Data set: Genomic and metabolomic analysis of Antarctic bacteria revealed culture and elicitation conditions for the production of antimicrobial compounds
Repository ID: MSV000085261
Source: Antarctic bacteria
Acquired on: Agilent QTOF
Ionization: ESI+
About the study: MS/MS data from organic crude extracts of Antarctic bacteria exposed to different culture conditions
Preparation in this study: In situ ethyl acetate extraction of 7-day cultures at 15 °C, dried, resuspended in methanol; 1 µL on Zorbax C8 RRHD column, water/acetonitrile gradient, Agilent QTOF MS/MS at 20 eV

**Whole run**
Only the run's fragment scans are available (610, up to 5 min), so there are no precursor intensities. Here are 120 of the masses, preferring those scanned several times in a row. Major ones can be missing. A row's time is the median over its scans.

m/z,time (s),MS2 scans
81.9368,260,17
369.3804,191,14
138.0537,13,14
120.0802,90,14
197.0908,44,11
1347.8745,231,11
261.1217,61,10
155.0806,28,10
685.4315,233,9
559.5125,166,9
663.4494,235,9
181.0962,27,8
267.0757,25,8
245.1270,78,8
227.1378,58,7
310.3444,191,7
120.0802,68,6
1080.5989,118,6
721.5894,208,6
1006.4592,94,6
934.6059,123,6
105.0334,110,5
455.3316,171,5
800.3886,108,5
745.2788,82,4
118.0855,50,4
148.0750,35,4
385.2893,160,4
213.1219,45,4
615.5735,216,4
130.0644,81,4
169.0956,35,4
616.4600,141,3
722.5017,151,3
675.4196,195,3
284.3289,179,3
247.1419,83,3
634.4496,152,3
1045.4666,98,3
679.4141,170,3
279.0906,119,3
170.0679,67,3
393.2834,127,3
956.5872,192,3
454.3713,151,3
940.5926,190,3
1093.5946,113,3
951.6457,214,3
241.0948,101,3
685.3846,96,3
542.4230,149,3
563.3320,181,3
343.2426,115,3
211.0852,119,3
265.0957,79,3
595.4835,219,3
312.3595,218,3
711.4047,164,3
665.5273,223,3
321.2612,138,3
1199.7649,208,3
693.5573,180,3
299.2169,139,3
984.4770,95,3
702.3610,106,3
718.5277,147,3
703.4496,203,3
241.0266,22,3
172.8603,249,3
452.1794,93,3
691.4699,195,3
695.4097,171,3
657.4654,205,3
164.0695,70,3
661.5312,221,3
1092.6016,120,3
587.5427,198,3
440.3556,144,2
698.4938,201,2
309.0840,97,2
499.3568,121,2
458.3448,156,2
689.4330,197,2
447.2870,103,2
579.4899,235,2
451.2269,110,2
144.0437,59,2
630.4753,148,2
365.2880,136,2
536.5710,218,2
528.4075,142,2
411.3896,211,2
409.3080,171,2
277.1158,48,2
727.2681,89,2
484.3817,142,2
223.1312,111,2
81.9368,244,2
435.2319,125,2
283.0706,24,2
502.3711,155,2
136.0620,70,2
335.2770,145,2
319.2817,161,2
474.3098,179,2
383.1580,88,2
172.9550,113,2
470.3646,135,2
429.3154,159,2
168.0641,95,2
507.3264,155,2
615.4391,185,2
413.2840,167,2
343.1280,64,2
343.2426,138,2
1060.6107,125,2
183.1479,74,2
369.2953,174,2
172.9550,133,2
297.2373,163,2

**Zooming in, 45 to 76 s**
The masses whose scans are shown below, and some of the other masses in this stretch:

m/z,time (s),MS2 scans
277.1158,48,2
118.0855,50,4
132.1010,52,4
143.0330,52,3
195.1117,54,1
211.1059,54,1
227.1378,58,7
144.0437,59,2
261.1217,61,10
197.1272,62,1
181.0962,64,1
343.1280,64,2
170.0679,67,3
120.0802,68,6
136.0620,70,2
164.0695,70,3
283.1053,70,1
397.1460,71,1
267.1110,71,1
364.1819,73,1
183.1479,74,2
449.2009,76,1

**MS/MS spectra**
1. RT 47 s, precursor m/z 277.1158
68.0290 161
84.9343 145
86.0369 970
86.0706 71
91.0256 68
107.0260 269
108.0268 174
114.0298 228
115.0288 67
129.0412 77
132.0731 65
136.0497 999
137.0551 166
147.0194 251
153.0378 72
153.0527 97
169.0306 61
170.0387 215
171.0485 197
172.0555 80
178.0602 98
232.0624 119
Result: Ion formula probably C14H17N2O4+. A better scan would help confirm this. Much of the strong signal is not assigned to this ion.

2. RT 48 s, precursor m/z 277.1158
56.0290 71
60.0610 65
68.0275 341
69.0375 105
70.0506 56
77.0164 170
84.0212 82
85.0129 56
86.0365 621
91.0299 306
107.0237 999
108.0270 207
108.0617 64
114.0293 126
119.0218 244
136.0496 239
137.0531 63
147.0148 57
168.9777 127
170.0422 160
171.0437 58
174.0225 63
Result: Likely formula C14H16N2O4 ([M+H]+, ion C14H17N2O4+). A better scan would help confirm this. (p = 0.70).
Possible structures for C14H16N2O4 [M+H]+ (probability):
  cyclo(3-Hydroxy-Pro-Tyr), O=C1NC(Cc2ccc(O)cc2)C(=O)N2CC(O)CC12: 27%
  not listed: 73%
Peak assignments:
  m/z 91.0299 C5H3N2+ loss of C9H14O4
  m/z 107.0237 C5H3N2O+ loss of C9H14O3

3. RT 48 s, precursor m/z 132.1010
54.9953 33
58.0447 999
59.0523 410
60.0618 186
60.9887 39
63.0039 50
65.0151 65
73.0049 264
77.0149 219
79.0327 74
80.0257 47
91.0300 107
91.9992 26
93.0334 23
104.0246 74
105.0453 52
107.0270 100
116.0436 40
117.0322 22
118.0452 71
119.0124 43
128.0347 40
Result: Ion formula C6H14NO2+; adduct and structure open. A better scan would help confirm this. Much of the strong signal is not assigned to this ion.

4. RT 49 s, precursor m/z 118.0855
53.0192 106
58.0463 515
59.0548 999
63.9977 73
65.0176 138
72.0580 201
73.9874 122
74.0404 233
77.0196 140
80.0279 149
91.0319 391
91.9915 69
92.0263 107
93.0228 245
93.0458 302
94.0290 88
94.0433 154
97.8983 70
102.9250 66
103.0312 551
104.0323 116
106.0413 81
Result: Ion formula probably C5H12NO2+. A better scan would help confirm this.

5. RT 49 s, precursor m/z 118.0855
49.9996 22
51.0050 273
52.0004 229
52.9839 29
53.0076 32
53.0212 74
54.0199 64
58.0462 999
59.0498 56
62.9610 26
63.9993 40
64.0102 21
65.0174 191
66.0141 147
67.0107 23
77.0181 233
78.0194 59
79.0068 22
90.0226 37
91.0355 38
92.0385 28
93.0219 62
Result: Ion formula probably C5H12NO2+. A better scan would help confirm this. Much of the strong signal is not assigned to this ion.

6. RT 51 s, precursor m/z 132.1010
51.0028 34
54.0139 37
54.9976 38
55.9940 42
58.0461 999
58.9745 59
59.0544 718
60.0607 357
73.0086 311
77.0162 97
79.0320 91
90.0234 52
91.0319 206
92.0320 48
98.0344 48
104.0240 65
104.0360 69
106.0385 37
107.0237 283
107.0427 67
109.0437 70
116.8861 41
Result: Ion formula C6H14NO2+; adduct and structure open. A better scan would help confirm this. Much of the strong signal is not assigned to this ion.

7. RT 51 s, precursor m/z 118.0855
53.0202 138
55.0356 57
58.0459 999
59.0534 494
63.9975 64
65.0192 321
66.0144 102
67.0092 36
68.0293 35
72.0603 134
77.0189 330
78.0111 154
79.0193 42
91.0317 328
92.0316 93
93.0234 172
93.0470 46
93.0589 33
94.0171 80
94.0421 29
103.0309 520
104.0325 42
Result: Ion formula probably C5H12NO2+. A better scan would help confirm this. Much of the strong signal is not assigned to this ion.

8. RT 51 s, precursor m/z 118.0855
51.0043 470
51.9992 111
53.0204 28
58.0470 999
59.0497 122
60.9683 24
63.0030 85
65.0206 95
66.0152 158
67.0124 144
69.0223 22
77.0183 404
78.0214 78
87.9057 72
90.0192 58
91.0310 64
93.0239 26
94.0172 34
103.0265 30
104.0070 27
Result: Ion formula probably C5H12NO2+. A better scan would help confirm this. Much of the strong signal is not assigned to this ion.

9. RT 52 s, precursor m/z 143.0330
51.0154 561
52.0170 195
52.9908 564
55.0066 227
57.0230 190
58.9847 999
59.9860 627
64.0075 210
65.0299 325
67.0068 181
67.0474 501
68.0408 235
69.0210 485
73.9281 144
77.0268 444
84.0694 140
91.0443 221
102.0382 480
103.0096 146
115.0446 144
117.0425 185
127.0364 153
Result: Ion formula probably C6H7O4+. A better scan would help confirm this. Much of the strong signal is not assigned to this ion.

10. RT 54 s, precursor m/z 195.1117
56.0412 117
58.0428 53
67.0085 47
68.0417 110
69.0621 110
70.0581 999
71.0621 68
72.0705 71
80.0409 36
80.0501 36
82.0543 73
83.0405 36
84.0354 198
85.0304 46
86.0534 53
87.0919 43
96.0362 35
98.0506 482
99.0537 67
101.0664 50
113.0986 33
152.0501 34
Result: Ion formula probably C10H15N2O2+. A better scan would help confirm this. Much of the strong signal is not assigned to this ion.

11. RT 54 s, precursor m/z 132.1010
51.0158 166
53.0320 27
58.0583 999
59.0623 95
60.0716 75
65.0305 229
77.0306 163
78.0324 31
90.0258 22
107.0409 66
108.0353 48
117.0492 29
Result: Ion formula probably C6H14NO2+. A better scan would help confirm this. Much of the strong signal is not assigned to this ion.

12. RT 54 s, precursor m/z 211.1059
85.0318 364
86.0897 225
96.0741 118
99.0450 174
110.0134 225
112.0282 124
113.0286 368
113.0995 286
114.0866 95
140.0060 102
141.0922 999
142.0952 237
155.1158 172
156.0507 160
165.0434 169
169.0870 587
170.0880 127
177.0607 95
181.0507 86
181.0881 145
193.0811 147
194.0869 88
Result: Small ions: 141.0922 C8H13O2+, 99.0450 C5H7O2+.

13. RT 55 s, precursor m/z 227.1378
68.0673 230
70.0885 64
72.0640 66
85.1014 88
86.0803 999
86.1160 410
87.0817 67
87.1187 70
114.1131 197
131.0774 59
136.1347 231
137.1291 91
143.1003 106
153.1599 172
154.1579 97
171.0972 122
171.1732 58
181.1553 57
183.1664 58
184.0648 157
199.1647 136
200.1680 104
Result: Ion formula C11H19N2O3+; adduct and structure open. A better scan would help confirm this.

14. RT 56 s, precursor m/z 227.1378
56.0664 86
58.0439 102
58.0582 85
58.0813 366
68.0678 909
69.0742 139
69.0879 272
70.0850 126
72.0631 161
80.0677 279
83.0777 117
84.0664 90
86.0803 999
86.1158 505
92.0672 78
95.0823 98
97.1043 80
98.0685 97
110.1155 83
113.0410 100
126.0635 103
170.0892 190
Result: Ion formula C11H19N2O3+; adduct and structure open. A better scan would help confirm this. Much of the strong signal is not assigned to this ion.

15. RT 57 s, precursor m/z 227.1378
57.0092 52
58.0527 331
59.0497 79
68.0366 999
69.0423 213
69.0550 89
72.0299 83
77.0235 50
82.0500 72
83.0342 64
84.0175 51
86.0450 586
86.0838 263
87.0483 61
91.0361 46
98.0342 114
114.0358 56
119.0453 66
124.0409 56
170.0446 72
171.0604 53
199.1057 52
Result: Likely formula C11H18N2O3 ([M+H]+, ion C11H19N2O3+). (p = 0.92). Class: Carboxylic acids and derivatives. A better scan would help confirm this.
Possible structures for C11H18N2O3 [M+H]+ (probability):
  CCC(C)C1NC(=O)C2C(O)CCN2C1=O: 7%
  cyclo(L-Leu-L-4-Hyp), CC(C)CC1NC(=O)C2CC(O)CN2C1=O: 6%
  CC(C)CC1NC(=O)C2C(O)CCN2C1=O: 5%
  not listed: 82%
Peak assignments:
  m/z 59.0497 C3H7O+ loss of C8H12N2O2
  m/z 77.0235 C2H5O3+ loss of C9H14N2
  m/z 119.0453 C3H7N2O3+ loss of C8H12
  m/z 199.1057 C9H15N2O3+ loss of C2H4

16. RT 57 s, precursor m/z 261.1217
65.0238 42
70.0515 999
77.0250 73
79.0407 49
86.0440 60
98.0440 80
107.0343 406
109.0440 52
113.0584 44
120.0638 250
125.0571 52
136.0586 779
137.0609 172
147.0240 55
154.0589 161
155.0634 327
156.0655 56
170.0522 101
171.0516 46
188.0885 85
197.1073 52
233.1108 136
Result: Ion formula C14H17N2O3+; adduct and structure open. A better scan would help confirm this. Much of the strong signal is not assigned to this ion.

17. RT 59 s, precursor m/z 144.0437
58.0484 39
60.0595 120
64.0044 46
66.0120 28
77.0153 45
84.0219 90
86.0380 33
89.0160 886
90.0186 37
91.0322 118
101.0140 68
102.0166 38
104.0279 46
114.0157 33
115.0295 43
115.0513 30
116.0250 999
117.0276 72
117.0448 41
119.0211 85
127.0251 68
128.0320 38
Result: Ion formula probably C9H6NO+. A better scan would help confirm this.

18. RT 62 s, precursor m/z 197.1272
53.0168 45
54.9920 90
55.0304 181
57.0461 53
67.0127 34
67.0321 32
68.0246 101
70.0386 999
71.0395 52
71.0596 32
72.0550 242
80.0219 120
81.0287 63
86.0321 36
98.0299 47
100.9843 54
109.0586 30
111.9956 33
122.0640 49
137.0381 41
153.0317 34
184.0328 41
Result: Ion formula C10H17N2O2+; adduct and structure open. A better scan would help confirm this. Much of the strong signal is not assigned to this ion.

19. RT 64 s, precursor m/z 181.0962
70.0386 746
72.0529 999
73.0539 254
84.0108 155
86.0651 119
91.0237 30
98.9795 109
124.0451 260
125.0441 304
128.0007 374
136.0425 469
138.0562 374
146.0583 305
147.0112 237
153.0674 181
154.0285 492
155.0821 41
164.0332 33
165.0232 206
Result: Ion formula C9H13N2O2+; adduct and structure open. A better scan would help confirm this.

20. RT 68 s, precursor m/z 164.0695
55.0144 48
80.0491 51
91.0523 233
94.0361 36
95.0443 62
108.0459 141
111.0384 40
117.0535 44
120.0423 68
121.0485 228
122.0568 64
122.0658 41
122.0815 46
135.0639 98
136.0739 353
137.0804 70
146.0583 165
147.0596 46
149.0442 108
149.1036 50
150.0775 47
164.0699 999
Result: Ion formula C9H10NO2+; adduct and structure open.

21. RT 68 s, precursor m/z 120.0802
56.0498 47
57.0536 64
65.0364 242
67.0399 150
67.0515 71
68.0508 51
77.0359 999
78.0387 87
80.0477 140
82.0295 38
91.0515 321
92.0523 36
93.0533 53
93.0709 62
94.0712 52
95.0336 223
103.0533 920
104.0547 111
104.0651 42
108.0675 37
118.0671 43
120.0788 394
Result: Ion formula C8H10N+; adduct and structure open. A better scan would help confirm this. Much of the strong signal is not assigned to this ion.

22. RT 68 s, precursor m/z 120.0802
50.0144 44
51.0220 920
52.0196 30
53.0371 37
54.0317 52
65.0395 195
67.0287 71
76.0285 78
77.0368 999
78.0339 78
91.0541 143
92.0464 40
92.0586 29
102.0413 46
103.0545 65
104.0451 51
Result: Ion formula C8H10N+; adduct and structure open. (p = 1.00).
Peak assignments:
  m/z 51.0220 C4H3+ loss of C4H7N
  m/z 65.0395 C5H5+ loss of C3H5N
  m/z 77.0368 C6H5+ loss of C2H5N
  m/z 78.0339 C5H4N+ loss of C3H6
  m/z 91.0541 C7H7+ loss of CH3N
  m/z 103.0545 C8H7+ loss of NH3

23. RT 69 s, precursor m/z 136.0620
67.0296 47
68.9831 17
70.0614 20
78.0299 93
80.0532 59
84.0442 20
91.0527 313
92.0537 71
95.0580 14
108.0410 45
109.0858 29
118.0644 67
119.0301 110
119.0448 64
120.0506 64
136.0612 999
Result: Ion formula C5H6N5+; adduct and structure open. A better scan would help confirm this.

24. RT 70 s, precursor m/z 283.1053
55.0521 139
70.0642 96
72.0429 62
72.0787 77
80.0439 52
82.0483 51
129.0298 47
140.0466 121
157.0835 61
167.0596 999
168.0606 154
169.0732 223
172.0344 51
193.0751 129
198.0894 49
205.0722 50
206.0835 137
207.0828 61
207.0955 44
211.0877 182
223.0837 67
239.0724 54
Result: Likely formula C16H14N2O3 ([M+H]+, ion C16H15N2O3+). A better scan would help confirm this. (p = 0.75).
Peak assignments:
  m/z 70.0642 C4H8N+
  m/z 72.0429 C3H6NO+
  m/z 129.0298 C4H5N2O3+ loss of C12H10
  m/z 167.0596 C11H7N2+ loss of C5H8O3
  m/z 193.0751 C13H9N2+ loss of C3H6O3
  m/z 198.0894 C13H12NO+ loss of C3H3NO2
  m/z 211.0877 C13H11N2O+ loss of C3H4O2
  m/z 223.0837 C14H11N2O+ loss of C2H4O2

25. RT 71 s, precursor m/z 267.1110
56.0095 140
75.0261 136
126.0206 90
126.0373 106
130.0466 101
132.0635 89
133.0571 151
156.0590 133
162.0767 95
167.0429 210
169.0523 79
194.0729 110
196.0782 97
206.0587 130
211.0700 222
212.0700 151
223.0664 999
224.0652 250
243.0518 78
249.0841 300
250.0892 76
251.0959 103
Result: Ion formula probably C16H15N2O2+. A better scan would help confirm this. Much of the strong signal is not assigned to this ion.

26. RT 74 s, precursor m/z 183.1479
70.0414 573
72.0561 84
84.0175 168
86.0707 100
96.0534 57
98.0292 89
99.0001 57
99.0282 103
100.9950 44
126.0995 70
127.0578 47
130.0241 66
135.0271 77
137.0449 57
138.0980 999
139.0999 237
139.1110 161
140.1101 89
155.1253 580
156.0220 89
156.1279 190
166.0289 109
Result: Ion formula probably C10H19N2O+. A better scan would help confirm this.

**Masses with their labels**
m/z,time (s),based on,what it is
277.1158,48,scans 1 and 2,probably C14H16N2O4 [M+H]+
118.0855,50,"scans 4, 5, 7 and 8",tentatively C5H12NO2+
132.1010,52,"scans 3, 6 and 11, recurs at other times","probably C6H14NO2+ (the spectrum may be mixed) (perhaps background, or a peak's tail)"
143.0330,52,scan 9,tentatively C6H7O4+ (the spectrum may be mixed)
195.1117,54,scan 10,tentatively C10H15N2O2+ (the spectrum may be mixed)
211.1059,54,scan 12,unknown
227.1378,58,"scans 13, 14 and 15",probably C11H18N2O3 [M+H]+
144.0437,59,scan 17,tentatively C9H6NO+
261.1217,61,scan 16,probably C14H17N2O3+ (the spectrum may be mixed)
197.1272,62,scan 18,probably C10H17N2O2+ (the spectrum may be mixed)
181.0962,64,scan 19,probably C9H13N2O2+
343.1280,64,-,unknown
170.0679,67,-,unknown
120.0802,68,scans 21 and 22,probably C8H10N+ (the spectrum may be mixed)
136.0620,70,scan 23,probably C5H6N5+
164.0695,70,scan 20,probably C9H10NO2+
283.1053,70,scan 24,probably C16H14N2O3 [M+H]+
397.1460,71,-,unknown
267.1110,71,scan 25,tentatively C16H15N2O2+ (the spectrum may be mixed)
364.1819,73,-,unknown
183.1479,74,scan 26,tentatively C10H19N2O+
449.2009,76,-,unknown